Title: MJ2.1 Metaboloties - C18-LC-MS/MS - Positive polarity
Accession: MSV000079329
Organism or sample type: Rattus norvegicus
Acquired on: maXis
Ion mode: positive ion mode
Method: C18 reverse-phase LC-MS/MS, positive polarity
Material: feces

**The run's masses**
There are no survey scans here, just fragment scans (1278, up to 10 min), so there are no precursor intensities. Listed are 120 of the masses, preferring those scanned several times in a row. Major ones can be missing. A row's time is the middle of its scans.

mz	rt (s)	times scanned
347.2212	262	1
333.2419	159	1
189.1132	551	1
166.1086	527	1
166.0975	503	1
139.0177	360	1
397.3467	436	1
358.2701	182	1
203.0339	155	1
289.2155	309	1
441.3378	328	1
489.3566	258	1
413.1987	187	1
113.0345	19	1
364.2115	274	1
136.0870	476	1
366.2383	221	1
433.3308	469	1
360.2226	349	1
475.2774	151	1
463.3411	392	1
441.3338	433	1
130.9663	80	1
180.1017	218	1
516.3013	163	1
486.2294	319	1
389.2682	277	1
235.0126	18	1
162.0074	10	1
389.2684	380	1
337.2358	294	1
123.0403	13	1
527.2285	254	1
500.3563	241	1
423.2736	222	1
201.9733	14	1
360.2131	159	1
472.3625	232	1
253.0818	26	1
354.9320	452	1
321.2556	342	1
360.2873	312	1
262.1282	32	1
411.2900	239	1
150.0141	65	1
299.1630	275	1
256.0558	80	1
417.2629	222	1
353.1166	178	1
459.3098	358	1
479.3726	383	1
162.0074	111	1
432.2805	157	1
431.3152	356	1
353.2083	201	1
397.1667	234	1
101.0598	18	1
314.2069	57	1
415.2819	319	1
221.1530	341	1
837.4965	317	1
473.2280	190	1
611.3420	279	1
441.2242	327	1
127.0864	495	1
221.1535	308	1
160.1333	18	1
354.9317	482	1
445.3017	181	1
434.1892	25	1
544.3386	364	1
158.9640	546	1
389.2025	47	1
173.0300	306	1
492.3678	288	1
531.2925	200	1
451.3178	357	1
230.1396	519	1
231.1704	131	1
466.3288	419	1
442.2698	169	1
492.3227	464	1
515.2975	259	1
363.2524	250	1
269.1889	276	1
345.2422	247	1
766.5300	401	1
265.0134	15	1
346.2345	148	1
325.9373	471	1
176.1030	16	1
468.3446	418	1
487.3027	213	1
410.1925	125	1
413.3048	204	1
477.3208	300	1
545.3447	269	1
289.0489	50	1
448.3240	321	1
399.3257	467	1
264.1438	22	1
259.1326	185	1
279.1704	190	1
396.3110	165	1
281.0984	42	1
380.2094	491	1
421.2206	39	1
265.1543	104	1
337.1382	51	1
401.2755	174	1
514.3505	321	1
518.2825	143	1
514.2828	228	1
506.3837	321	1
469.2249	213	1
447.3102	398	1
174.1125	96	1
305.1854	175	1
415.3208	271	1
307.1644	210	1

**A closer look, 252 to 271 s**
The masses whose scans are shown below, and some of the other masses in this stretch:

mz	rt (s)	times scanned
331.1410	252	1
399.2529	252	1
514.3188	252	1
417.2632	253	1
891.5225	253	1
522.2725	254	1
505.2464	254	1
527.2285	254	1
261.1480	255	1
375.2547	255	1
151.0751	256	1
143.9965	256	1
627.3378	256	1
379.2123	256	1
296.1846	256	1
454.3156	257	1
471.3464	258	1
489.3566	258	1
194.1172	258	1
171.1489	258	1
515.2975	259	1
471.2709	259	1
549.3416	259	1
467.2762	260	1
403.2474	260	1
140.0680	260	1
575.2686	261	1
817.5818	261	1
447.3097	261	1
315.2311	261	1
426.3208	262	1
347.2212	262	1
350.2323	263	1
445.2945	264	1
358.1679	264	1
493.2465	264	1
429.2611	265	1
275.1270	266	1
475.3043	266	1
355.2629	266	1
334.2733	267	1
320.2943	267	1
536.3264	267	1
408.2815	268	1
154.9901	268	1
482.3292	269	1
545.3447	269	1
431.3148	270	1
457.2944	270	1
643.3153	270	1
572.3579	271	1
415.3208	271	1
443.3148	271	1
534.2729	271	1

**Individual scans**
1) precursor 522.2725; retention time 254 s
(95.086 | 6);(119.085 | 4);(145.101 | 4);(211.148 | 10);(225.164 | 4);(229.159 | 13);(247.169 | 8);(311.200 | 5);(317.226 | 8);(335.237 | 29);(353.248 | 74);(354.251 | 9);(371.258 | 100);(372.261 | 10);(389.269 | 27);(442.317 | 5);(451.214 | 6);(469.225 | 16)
Assigned ions: 469.225 C24H37O7S+, 451.214 C24H35O6S+, 247.169 C16H23O2+, 229.159 C16H21O+, 211.148 C16H19+, 95.086 C7H11+. Likely formula C24H40O9S ([M+NH4]+, ion C24H44NO9S+).

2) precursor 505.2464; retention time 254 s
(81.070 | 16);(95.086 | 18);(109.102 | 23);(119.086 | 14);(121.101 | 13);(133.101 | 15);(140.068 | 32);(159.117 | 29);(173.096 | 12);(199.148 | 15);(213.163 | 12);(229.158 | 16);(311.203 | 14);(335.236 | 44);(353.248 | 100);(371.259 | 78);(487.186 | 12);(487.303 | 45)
Appears at about the same time as scan 1, and together they fit one molecule, C24H40O9S, as [M+NH4]+ there and [M+H]+ here. So this ion is probably C24H41O9S+.

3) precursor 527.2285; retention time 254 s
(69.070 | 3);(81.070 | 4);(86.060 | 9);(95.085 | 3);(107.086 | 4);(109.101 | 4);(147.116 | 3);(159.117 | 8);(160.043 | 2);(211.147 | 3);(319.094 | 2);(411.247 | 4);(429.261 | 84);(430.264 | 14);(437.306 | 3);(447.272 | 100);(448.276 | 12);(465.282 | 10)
Comes out with scan 1, and together they fit one molecule, C24H40O9S, as [M+NH4]+ there and [M+Na]+ here. So this ion is probably C24H40NaO9S+.

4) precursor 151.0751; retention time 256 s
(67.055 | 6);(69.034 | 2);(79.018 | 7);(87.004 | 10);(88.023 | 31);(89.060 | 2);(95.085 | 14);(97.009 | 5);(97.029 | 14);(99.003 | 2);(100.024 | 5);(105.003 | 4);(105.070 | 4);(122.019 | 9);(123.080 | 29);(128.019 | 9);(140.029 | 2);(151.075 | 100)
Losses from the precursor: CO to 123.080, CH2O2 to 105.070. Assigned ions: 123.080 C8H11O+, 95.085 C7H11+. The ion is C9H11O2+.

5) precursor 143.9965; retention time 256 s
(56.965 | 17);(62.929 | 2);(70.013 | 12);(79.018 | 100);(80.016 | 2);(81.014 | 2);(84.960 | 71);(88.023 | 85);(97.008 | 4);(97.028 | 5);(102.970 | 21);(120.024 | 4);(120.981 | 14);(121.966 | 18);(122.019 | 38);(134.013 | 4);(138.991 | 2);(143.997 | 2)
Low-mass fragments fit 97.028 C5H5O2+, 79.018 C5H3O+. No confident formula. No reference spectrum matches.

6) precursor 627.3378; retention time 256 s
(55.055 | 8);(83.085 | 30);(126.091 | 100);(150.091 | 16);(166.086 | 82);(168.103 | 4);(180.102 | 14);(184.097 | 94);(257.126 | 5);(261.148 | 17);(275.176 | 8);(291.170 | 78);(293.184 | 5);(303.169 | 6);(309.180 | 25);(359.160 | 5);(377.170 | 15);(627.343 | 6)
Likely formula C33H46N4O8 ([M+H]+, ion C33H47N4O8+). Likely class: Tetrapyrroles and derivatives.

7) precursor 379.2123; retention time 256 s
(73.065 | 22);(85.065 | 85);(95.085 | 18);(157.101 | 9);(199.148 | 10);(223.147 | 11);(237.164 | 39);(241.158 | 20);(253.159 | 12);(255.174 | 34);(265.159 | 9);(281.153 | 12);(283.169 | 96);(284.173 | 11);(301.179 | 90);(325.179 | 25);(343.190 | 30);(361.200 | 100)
Best ion formula, uncertain: C21H31O6+.

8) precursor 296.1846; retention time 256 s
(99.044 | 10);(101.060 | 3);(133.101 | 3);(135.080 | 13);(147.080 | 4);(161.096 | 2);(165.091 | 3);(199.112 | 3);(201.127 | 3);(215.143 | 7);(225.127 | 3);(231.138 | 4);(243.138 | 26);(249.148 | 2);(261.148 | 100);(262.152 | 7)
Losses from the precursor: H2O + NH3 to 261.148. Best ion formula, uncertain: C16H26NO4+.

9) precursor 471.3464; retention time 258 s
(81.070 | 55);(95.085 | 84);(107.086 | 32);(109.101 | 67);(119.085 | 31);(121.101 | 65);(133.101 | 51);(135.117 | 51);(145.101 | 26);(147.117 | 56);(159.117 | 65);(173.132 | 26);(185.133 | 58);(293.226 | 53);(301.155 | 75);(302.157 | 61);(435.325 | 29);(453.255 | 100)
Losses from the precursor: 2 H2O to 435.325. The ion is C30H47O4+. This scan alone may not settle the call.

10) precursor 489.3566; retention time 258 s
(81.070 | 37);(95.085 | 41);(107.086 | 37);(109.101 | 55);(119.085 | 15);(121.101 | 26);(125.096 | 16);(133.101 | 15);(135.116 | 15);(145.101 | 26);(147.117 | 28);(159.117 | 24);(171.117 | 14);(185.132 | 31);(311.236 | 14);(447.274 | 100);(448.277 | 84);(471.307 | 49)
The ion is C30H49O5+.

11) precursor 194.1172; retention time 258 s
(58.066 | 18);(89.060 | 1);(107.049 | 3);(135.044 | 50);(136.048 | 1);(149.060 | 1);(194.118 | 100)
Losses from the precursor: C3H9N to 135.044. [M]+ of C11H16NO2; best candidate, uncertain: (4-carboxyphenyl)methyl-trimethylazanium, C[N+](C)(C)Cc1ccc(C(=O)O)cc1.
Chance of each structure for C11H16NO2 [M]+:
- (4-carboxyphenyl)methyl-trimethylazanium, C[N+](C)(C)Cc1ccc(C(=O)O)cc1: 58%
- (3-carboxyphenyl)methyl-trimethylazanium, C[N+](C)(C)Cc1cccc(C(=O)O)c1: 6%
- none of these: 36%

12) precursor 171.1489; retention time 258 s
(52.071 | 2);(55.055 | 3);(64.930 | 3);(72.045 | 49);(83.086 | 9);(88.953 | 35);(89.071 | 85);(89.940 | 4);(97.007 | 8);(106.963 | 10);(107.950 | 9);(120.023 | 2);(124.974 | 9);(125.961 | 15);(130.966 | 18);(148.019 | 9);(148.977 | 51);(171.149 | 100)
Assigned ions: 89.071 C3H9N2O+, 72.045 C3H6NO+. The ion is C9H19N2O+.

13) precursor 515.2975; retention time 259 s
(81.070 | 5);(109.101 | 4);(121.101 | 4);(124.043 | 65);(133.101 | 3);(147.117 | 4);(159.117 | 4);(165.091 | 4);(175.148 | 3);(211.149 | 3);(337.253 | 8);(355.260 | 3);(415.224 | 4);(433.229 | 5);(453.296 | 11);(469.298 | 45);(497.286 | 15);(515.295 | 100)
Losses from the precursor: H2O to 497.286. Best ion formula, uncertain: C28H44NaO7+. This scan alone may not settle the call.

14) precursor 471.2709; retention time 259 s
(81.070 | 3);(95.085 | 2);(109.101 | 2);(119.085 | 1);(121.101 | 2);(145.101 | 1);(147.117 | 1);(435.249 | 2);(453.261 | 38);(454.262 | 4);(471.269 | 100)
Losses from the precursor: H2O to 453.261. Low-mass fragments fit 121.101 C9H13+, 81.070 C6H9+. Formula candidates: C21H44O9P+, score 0.50; C26H40NaO6+, score 0.19; C23H39N2O8+, score 0.18. Top candidate: [M+H]+ of C21H43O9P. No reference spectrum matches.

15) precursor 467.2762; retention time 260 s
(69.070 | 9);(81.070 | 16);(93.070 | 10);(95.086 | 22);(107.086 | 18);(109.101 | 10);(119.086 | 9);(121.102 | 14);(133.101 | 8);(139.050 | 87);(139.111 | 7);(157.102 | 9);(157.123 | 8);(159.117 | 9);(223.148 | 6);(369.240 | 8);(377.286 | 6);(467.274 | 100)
Low-mass fragments fit 139.050 C6H7N2O2+, 121.102 C9H13+, 107.086 C8H11+, 95.086 C7H11+, 81.070 C6H9+. Formula candidates: C25H35N6O3+, score 0.21; C24H39N2O7+, score 0.12. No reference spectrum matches.

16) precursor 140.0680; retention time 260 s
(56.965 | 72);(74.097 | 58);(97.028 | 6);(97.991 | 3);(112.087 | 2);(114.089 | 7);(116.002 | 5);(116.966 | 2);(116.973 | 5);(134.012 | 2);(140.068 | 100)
No confident formula. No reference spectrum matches.

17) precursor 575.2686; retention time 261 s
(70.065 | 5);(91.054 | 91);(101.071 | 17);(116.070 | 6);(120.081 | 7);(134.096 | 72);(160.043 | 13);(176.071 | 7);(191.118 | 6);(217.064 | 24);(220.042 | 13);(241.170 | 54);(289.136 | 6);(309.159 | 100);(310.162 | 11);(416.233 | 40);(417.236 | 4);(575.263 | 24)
[M+H]+ of C32H38N4O4S, probably CC1(C)SC(C(NC(=O)Cc2ccccc2)C(=O)N(CCNCc2ccccc2)Cc2ccccc2)NC1C(=O)O.
Chance of each structure for C32H38N4O4S [M+H]+:
- CC1(C)SC(C(NC(=O)Cc2ccccc2)C(=O)N(CCNCc2ccccc2)Cc2ccccc2)NC1C(=O)O: 75%
- none of these: 25%

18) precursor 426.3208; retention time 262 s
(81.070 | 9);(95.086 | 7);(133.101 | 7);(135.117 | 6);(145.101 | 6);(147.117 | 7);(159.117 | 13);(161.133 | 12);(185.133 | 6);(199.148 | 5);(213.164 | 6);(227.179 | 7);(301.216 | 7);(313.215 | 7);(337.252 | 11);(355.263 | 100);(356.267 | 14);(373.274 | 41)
[M+NH4]+ of C24H40O5, probably Muricholic acid, CC(CCC(=O)O)C1CCC2C3C(O)C(O)C4CC(O)CCC4(C)C3CCC12C.
Chance of each structure for C24H40O5 [M+NH4]+:
- Muricholic acid, CC(CCC(=O)O)C1CCC2C3C(O)C(O)C4CC(O)CCC4(C)C3CCC12C: 72%
- CC(CCC(=O)O)C1CCC2C3C(O)CC4CC(O)CCC4(C)C3C(O)CC12C: 5%
- none of these: 23%

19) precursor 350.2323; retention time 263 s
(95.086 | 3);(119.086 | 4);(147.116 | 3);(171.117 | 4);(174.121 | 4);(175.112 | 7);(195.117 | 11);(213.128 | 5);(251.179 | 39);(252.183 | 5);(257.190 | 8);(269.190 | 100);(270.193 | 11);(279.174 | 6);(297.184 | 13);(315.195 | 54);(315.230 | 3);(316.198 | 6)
Losses from the precursor: H2O + NH3 to 315.195. Fragment formulas: 315.195 C20H27O3+, 297.184 C20H25O2+, 269.190 C19H25O+, 251.179 C19H23+. [M+NH4]+ of C20H28O4; a weak lead is CC(C)(O)c1ccc2c(c1)C(O)CC1C(C)(C(=O)O)CCCC21C or something close to it.
Chance of each structure for C20H28O4 [M+NH4]+:
- CC(C)(O)c1ccc2c(c1)C(O)CC1C(C)(C(=O)O)CCCC21C: 28%
- CC(CO)c1ccc2c(c1)C(O)CC1C(C)(C(=O)O)CCCC21C: 12%
- 1beta,7beta-Dihydroxydehydroabietic acid, CC(C)c1ccc2c(c1)C(O)CC1C(C)(C(=O)O)CCC(O)C21C: 5%
- CC(C)(O)c1ccc2c(c1)CCC1C(C)(C(=O)O)CCC(O)C21C: 3%
- CC(O)(CO)c1ccc2c(c1)CCC1C(C)(C(=O)O)CCCC21C: 3%
- none of these: 49%

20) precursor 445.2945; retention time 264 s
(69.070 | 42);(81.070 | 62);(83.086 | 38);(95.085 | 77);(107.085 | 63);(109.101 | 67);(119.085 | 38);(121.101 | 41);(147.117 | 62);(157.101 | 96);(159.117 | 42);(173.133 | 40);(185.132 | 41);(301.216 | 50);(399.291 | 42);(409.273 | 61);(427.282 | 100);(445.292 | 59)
Losses from the precursor: 2 H2O to 409.273. The ion is C27H41O5+.

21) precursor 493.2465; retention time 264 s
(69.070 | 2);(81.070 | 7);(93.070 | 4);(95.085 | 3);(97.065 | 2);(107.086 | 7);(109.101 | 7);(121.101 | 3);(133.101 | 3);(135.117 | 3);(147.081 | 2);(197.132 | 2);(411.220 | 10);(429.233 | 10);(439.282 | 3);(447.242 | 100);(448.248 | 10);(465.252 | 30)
Losses from the precursor: CO to 465.252, CH2O2 to 447.242. Low-mass fragments fit 109.101 C8H13+, 107.086 C8H11+, 81.070 C6H9+. No confident formula. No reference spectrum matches.

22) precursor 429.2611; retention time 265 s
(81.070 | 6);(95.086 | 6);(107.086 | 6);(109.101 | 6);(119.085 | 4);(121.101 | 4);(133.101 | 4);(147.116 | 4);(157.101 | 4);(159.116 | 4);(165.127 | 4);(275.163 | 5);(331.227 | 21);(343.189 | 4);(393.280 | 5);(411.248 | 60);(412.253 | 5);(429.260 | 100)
Peaks explained: 331.227 C21H31O3+, 109.101 C8H13+, 95.086 C7H11+, 81.070 C6H9+. Likely formula C24H38O5 ([M+Na]+, ion C24H38NaO5+).

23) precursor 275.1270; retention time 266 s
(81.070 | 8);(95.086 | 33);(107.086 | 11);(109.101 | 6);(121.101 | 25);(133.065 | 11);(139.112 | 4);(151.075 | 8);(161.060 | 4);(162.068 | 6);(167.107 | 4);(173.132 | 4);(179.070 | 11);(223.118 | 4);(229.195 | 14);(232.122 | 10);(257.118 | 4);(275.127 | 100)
Losses from the precursor: H2O to 257.118. Assigned product ions: 179.070 C10H11O3+, 151.075 C9H11O2+, 133.065 C9H9O+, 121.101 C9H13+, 107.086 C8H11+, 95.086 C7H11+. Best ion formula, uncertain: C16H19O4+.

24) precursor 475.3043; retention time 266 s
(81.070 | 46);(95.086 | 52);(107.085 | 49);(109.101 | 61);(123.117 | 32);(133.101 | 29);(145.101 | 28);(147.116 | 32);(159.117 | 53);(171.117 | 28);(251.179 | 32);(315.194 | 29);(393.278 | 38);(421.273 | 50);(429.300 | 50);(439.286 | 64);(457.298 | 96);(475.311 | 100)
Losses from the precursor: CH2O2 to 429.300, 3 H2O to 421.273. Low-mass fragments fit 159.117 C12H15+, 109.101 C8H13+, 107.085 C8H11+, 95.086 C7H11+, 81.070 C6H9+. No confident formula. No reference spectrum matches.

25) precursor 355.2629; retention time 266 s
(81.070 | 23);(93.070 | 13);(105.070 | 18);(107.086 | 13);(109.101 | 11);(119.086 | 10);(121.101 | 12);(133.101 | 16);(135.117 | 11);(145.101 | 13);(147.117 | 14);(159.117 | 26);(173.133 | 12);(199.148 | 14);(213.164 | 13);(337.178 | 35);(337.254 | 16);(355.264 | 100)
Losses from the precursor: H2O to 337.254. The ion is C24H35O2+. May be an in-source fragment.

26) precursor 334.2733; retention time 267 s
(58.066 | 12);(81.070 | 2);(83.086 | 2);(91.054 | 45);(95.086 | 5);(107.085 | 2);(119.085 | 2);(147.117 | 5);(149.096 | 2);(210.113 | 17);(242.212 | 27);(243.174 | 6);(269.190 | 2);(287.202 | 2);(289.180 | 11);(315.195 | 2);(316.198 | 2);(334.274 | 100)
Peaks explained: 242.212 C14H28NO2+, 147.117 C11H15+, 91.054 C7H7+, 58.066 C3H8N+. Likely formula C21H36NO2 ([M]+, ion C21H36NO2+).
Chance of each structure:
- C[N+](C)(CCCCCCCCCCCC(=O)O)Cc1ccccc1 as [M]+ (in silico): 19%
- pregnenolone, CC(=O)C1CCC2C3CC=C4CC(O)CCC4(C)C3CCC12C as [M+NH4]+: 4%
- none of these: 77%

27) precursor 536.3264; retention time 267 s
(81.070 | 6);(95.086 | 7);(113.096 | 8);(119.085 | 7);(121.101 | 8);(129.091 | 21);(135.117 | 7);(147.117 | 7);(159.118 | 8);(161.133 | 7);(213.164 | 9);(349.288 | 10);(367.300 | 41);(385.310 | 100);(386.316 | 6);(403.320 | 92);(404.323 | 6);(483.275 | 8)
Best ion formula, uncertain: C26H50NO8S+.

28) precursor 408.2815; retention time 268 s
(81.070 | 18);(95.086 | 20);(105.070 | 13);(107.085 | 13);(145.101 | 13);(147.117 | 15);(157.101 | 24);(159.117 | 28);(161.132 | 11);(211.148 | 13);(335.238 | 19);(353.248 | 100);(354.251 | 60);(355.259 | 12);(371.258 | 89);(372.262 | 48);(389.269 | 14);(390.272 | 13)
Losses from the precursor: H2O to 390.272, 2 H2O to 372.262, 3 H2O to 354.251. Low-mass fragments fit 159.117 C12H15+, 157.101 C12H13+, 147.117 C11H15+, 95.086 C7H11+, 81.070 C6H9+. No confident formula. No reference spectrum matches.

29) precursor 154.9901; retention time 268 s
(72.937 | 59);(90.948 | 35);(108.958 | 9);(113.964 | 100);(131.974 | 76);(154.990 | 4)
Reads as inorganic or metal-containing ion.

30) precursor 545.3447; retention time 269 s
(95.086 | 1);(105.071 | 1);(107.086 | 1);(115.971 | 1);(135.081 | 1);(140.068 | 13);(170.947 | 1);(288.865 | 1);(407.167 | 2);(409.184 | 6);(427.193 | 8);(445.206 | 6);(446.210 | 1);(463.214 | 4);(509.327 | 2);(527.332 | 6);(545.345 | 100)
Assigned product ions: 135.081 C9H11O+, 107.086 C8H11+, 105.071 C8H9+, 95.086 C7H11+. Best ion formula, uncertain: C30H50NaO7+.

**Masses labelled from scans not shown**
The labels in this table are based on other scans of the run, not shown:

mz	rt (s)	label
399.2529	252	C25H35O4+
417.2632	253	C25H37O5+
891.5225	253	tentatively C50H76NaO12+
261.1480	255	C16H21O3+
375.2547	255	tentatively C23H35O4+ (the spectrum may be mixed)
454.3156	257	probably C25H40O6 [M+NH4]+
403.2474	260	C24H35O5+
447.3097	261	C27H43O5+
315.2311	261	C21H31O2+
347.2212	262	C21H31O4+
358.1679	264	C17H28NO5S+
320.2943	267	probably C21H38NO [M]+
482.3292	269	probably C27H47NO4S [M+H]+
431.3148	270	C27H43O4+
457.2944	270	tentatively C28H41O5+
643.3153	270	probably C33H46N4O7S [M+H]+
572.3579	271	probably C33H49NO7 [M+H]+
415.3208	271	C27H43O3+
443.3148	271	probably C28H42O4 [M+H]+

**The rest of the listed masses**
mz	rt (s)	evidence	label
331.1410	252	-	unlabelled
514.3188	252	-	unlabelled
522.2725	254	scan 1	probably C24H40O9S [M+NH4]+
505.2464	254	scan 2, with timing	probably [M+H]+ of the molecule that gives 522.2725 (C24H40O9S)
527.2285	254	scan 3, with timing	probably [M+Na]+ of the molecule that gives 522.2725 (C24H40O9S)
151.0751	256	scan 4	C9H11O2+
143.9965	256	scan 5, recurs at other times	unlabelled (perhaps background, or a peak's tail)
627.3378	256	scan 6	probably C33H46N4O8 [M+H]+
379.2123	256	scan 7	tentatively C21H31O6+
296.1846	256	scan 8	tentatively C16H26NO4+
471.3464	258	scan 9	probably C30H47O4+
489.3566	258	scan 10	C30H49O5+
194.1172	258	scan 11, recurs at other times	tentatively (4-carboxyphenyl)methyl-trimethylazanium, C11H16NO2 [M]+, usually a lab contaminant (perhaps background, or a peak's tail)
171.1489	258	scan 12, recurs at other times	probably C9H19N2O+ (perhaps background, or a peak's tail)
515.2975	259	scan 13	tentatively C28H44NaO7+
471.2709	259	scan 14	unlabelled
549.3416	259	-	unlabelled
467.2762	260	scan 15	unlabelled
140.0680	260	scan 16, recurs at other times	unlabelled (perhaps background, or a peak's tail)
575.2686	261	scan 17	likely CC1(C)SC(C(NC(=O)Cc2ccccc2)C(=O)N(CCNCc2ccccc2)Cc2ccccc2)NC1C(=O)O, C32H38N4O4S [M+H]+
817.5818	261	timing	probably [2M+H]+ of the molecule that gives 426.3208 (likely Muricholic acid)
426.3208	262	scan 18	likely Muricholic acid, C24H40O5 [M+NH4]+
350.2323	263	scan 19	tentatively CC(C)(O)c1ccc2c(c1)C(O)CC1C(C)(C(=O)O)CCCC21C or an isomer, C20H28O4 [M+NH4]+
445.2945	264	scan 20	C27H41O5+
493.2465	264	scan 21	unlabelled
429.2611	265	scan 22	probably C24H38O5 [M+Na]+
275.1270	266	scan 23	tentatively C16H19O4+
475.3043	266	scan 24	unlabelled
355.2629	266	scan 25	C24H35O2+
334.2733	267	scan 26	probably C21H36NO2 [M]+
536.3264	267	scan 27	tentatively C26H50NO8S+
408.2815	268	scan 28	unlabelled
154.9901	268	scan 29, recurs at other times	probably an inorganic or metal-containing ion (perhaps background, or a peak's tail)
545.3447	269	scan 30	tentatively C30H50NaO7+
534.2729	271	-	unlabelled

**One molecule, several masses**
- At 254 s, 3 masses probably come from one molecule, C24H40O9S: 522.2725 [M+NH4]+, 505.2464 [M+H]+ and 527.2285 [M+Na]+.
- At 262 s, 2 masses probably come from one molecule, likely Muricholic acid (C24H40O5): 426.3208 [M+NH4]+ and 817.5818 [2M+H]+.